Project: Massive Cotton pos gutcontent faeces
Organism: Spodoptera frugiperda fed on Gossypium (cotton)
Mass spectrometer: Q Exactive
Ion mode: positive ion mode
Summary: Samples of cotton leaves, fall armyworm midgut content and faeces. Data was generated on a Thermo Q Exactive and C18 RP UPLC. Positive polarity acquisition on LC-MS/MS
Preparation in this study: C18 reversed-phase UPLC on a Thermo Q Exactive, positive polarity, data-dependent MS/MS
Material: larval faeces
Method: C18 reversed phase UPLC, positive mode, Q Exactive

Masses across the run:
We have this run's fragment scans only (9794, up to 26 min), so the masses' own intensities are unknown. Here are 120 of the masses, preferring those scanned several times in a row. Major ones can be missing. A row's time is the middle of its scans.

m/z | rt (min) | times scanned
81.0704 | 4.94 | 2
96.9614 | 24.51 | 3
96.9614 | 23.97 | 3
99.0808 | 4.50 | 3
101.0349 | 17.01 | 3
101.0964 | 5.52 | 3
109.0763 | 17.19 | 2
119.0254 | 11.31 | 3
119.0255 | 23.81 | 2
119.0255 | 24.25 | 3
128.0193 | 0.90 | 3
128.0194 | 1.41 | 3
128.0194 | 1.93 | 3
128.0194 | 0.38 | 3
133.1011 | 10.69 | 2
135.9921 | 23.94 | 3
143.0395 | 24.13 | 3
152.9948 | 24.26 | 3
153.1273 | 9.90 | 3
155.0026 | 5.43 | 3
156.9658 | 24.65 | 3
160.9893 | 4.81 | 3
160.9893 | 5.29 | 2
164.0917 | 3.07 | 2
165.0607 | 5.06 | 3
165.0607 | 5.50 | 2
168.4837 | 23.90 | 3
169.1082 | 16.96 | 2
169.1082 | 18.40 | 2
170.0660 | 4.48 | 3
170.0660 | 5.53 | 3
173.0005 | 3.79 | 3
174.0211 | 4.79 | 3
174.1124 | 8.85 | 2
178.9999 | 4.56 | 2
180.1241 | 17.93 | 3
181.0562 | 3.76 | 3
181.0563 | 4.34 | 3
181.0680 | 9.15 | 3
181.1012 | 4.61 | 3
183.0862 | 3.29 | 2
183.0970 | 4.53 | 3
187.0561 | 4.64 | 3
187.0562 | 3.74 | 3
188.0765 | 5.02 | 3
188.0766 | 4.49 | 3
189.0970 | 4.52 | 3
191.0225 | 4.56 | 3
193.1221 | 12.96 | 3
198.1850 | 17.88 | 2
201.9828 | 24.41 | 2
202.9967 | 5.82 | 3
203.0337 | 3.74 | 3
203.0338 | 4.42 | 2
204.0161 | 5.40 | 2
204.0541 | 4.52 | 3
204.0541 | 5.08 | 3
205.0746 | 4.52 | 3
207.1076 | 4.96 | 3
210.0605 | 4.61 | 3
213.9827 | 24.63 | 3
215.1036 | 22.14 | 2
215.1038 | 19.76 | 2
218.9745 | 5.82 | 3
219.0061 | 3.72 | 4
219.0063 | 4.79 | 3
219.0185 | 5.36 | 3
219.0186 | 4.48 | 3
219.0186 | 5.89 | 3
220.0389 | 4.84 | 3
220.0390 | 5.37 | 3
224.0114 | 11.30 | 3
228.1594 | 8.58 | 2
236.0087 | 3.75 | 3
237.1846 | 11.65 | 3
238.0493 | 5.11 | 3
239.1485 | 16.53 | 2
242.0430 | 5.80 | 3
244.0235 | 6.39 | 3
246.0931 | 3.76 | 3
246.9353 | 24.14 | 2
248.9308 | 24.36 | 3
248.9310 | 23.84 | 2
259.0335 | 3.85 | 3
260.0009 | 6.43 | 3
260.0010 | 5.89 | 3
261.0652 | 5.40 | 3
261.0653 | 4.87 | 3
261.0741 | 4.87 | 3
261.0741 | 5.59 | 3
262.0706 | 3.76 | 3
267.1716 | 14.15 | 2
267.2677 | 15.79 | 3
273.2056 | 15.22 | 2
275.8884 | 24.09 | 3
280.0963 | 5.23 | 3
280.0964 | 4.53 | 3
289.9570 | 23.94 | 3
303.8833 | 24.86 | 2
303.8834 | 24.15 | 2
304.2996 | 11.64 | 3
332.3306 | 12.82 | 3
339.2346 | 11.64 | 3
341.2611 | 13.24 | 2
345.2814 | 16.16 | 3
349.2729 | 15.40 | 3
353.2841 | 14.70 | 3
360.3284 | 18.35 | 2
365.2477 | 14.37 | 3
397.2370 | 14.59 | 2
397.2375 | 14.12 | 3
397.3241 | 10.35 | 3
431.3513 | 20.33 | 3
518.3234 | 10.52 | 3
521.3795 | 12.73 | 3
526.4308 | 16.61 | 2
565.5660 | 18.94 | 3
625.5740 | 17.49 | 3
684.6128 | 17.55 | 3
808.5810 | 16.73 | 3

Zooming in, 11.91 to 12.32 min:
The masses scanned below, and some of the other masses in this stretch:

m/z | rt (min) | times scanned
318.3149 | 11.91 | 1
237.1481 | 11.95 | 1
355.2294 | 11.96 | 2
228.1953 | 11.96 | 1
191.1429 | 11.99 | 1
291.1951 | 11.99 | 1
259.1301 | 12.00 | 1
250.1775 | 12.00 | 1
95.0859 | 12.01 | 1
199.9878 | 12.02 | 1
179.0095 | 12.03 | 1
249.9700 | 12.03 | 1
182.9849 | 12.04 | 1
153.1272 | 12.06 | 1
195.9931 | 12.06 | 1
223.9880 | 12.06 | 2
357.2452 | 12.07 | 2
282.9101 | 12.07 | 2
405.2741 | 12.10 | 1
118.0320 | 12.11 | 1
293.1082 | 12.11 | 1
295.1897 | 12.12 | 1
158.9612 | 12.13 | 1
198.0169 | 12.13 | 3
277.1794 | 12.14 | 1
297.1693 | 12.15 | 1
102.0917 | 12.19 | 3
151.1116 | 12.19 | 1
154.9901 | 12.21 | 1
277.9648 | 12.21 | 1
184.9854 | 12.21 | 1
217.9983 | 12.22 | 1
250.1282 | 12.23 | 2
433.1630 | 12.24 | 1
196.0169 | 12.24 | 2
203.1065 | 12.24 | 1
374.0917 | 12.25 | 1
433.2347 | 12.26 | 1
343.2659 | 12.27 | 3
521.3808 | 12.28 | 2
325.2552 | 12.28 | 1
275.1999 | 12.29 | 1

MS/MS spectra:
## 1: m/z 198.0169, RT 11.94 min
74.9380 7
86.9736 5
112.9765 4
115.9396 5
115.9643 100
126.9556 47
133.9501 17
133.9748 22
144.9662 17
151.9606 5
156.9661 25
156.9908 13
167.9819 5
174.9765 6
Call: Likely inorganic or metal-containing ion.

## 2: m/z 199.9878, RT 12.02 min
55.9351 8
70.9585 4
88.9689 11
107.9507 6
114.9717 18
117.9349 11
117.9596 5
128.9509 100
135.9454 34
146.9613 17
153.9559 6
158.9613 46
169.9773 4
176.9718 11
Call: Likely inorganic or metal-containing ion.

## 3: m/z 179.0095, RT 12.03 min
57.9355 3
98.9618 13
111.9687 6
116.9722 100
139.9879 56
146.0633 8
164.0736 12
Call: Likely inorganic or metal-containing ion.

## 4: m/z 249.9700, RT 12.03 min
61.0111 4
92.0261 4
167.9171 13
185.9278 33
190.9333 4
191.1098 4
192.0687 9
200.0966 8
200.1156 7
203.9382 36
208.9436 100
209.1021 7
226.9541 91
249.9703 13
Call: Likely inorganic or metal-containing ion.

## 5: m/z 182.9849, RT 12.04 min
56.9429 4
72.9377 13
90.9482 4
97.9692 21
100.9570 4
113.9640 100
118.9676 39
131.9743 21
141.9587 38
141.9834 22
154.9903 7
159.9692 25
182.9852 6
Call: Likely iron adduct ion: FeC5H7N2O2+.

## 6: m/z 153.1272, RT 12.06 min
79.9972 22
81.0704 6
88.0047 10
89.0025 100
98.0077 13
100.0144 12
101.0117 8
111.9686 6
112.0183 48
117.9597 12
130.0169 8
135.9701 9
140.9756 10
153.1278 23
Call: Ion C10H17O+, likely [M+H]+ of C10H16O; structure open. Much of the strong signal is not assigned to this ion.

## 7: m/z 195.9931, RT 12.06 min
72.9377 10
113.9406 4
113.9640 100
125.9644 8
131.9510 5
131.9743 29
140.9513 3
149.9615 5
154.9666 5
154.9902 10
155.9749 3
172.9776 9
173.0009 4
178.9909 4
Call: Likely inorganic or metal-containing ion.

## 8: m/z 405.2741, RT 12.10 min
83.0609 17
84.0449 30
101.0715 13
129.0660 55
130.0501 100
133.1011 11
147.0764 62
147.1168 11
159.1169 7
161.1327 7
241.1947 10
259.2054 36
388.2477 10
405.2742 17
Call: Level 3: related to the [M+H]+ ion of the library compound, CCCCCCCCCCCC(=O)NC(CCC(N)=O)C(=O)O, with +C6H4 (+76.0313 Da). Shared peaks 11, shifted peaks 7. Ion C23H37N2O4+, neutral C23H36N2O4. The scaffold is a hypothesis.

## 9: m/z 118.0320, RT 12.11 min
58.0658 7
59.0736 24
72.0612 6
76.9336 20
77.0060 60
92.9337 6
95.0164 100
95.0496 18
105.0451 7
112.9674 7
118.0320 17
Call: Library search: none. No confident formula. Small ions: 58.0658 C3H8N+.

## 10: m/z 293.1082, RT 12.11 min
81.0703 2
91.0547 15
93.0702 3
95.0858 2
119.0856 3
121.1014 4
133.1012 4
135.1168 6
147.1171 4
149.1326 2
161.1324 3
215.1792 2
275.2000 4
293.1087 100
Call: Ion formula probably C19H18OP+.

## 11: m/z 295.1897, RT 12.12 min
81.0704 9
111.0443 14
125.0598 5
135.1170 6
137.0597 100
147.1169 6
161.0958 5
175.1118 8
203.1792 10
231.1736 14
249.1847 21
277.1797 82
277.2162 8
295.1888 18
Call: Ion C17H27O4+, likely [M+H]+ of C17H26O4; structure open.

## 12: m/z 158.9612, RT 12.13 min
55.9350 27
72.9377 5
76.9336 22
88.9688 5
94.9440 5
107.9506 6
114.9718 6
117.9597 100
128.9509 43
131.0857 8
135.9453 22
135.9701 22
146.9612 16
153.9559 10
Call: Likely inorganic or metal-containing ion.

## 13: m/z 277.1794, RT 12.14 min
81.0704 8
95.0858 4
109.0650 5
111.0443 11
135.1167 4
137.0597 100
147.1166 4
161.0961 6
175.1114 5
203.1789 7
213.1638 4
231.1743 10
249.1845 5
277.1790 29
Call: Elutes with scan 11, and together they fit one molecule, C17H26O4, as [M+H]+ there and [M+H-H2O]+ here. The ion is then C17H25O3+.

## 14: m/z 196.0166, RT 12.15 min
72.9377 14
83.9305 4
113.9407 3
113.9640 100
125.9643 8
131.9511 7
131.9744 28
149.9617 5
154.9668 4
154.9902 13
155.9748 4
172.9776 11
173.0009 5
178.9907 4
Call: Likely inorganic or metal-containing ion.

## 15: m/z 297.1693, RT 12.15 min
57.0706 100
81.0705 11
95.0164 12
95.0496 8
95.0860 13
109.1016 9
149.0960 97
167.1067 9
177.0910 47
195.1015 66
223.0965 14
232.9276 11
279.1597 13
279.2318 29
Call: Ion C16H25O5+, likely [M+H]+ of C16H24O5; structure open.

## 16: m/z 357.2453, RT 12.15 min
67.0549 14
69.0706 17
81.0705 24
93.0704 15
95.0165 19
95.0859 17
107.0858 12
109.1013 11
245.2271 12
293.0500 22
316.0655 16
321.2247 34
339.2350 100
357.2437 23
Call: Level 4: C20H37O3S+.

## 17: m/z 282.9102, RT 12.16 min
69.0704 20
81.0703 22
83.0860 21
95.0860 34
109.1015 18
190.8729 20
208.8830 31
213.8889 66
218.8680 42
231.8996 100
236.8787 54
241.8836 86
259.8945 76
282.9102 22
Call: Likely inorganic or metal-containing ion.

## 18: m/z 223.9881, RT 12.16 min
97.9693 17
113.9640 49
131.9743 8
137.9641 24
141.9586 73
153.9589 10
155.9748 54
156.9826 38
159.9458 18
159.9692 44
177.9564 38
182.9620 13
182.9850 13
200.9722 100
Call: Likely inorganic or metal-containing ion.

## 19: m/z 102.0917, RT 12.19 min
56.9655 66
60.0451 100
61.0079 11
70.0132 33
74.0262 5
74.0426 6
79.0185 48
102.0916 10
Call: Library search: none. No confident formula. Precursor loses C3H6 to 60.0451. Small ions: 60.0451 C2H6NO+.

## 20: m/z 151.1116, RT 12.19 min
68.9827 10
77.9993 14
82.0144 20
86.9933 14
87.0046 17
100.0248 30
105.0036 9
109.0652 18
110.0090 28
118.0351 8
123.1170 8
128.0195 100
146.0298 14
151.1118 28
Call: Ion C10H15O+, likely [M+H]+ of C10H14O; structure open. Much of the strong signal is not assigned to this ion.

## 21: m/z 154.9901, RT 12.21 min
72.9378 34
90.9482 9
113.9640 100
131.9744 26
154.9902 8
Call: Likely inorganic or metal-containing ion.

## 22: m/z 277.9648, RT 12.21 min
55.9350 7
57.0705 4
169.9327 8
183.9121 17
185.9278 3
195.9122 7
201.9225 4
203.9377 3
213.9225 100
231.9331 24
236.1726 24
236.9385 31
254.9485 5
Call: Likely inorganic or metal-containing ion.

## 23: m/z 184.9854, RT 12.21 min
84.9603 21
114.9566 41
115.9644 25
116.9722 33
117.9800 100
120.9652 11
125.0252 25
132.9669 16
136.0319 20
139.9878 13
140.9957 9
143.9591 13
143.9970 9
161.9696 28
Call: Likely inorganic or metal-containing ion.

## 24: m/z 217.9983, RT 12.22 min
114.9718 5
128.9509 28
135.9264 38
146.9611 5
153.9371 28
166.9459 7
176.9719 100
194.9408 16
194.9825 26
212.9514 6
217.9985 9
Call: Likely inorganic or metal-containing ion.

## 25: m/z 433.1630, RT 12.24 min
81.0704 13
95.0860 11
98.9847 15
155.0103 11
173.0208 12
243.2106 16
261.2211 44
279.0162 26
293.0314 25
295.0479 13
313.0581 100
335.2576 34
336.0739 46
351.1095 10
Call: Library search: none. No confident formula. Small ions: 95.0860 C7H11+, 81.0704 C6H9+.

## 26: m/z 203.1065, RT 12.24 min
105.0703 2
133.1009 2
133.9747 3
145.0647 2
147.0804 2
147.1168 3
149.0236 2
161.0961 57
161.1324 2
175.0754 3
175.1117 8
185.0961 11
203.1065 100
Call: Ion formula C13H15O2+; adduct and structure open.

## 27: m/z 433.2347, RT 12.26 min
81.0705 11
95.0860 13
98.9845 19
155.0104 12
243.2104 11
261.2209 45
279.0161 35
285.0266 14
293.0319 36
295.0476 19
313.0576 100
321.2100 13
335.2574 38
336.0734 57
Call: Ion formula probably C21H38O7P+. Much of the strong signal is not assigned to this ion.

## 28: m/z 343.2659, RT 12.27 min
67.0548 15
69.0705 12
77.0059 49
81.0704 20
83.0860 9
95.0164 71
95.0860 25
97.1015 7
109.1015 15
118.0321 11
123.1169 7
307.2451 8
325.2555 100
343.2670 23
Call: Ion C20H39O2S+, likely [M+H]+ of C20H38O2S; structure open.
Candidates for C20H38O2S [M+H]+, with the chance of each:
CCCCCC=CCC=CCCCCCCCCS(=O)CCO (in silico) (0.18)
something else (0.82)

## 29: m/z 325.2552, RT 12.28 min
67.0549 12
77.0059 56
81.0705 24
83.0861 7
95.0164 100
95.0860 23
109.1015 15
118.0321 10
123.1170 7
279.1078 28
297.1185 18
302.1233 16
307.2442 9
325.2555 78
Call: Ion formula probably C20H37OS+. Another ion of the same compound would help confirm this.

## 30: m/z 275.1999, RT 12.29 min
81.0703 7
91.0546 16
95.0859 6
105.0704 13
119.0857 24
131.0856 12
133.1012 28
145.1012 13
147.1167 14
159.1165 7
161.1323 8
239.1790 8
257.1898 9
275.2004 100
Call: Ion formula C18H27O2+; adduct and structure open.

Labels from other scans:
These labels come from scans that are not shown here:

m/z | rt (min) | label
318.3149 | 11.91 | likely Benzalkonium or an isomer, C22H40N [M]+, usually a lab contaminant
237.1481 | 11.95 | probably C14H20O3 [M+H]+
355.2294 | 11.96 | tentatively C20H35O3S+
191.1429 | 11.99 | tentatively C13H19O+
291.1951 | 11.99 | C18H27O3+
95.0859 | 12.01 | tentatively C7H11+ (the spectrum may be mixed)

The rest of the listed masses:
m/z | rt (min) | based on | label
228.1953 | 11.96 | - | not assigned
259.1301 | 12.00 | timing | probably [M+Na]+ of the molecule that gives 237.1481 (C14H20O3)
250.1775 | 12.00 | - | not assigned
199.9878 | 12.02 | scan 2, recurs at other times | probably an inorganic or metal-containing ion (perhaps background, or a peak's tail)
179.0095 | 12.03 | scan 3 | probably an inorganic or metal-containing ion
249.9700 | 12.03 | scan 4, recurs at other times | probably an inorganic or metal-containing ion (perhaps background, or a peak's tail)
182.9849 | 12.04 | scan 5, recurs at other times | probably an iron adduct ion (perhaps background, or a peak's tail)
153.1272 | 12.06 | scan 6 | probably C10H16O [M+H]+ (the spectrum may be mixed)
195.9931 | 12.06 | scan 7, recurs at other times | probably an inorganic or metal-containing ion (perhaps background, or a peak's tail)
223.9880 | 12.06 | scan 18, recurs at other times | probably an inorganic or metal-containing ion (perhaps background, or a peak's tail)
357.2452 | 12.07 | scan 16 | C20H37O3S+
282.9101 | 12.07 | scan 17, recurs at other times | probably an inorganic or metal-containing ion (perhaps background, or a peak's tail)
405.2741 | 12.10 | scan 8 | probably C23H36N2O4 [M+H]+
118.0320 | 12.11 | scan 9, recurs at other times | not assigned (perhaps background, or a peak's tail)
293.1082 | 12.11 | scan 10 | tentatively C19H18OP+
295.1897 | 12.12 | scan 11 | probably C17H26O4 [M+H]+
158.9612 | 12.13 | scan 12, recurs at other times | probably an inorganic or metal-containing ion (perhaps background, or a peak's tail)
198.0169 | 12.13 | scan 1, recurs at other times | probably an inorganic or metal-containing ion (perhaps background, or a peak's tail)
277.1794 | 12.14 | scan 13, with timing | probably [M+H-H2O]+ of the molecule that gives 295.1897 (C17H26O4)
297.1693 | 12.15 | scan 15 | probably C16H24O5 [M+H]+
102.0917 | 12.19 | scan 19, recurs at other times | not assigned (perhaps background, or a peak's tail)
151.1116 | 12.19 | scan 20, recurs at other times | probably C10H14O [M+H]+ (the spectrum may be mixed) (perhaps background, or a peak's tail)
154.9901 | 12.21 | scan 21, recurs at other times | probably an inorganic or metal-containing ion (perhaps background, or a peak's tail)
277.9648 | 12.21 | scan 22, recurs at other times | probably an inorganic or metal-containing ion (perhaps background, or a peak's tail)
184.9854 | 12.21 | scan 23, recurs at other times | probably an inorganic or metal-containing ion (perhaps background, or a peak's tail)
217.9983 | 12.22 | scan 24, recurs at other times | probably an inorganic or metal-containing ion (perhaps background, or a peak's tail)
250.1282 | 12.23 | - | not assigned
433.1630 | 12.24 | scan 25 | not assigned
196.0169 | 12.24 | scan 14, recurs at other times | probably an inorganic or metal-containing ion (perhaps background, or a peak's tail)
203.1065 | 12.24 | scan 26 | C13H15O2+
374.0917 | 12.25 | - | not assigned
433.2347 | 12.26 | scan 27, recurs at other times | tentatively C21H38O7P+ (the spectrum may be mixed) (perhaps background, or a peak's tail)
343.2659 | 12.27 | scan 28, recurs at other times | probably C20H38O2S [M+H]+ (perhaps background, or a peak's tail)
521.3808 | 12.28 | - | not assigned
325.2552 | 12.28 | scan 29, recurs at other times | tentatively C20H37OS+ (perhaps background, or a peak's tail)
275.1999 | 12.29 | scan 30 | C18H27O2+

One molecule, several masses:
- At 11.95 min, 2 masses probably come from one molecule, C14H20O3: 237.1481 [M+H]+ and 259.1301 [M+Na]+.
- At 12.12 min, 2 masses probably come from one molecule, C17H26O4: 295.1897 [M+H]+ and 277.1794 [M+H-H2O]+.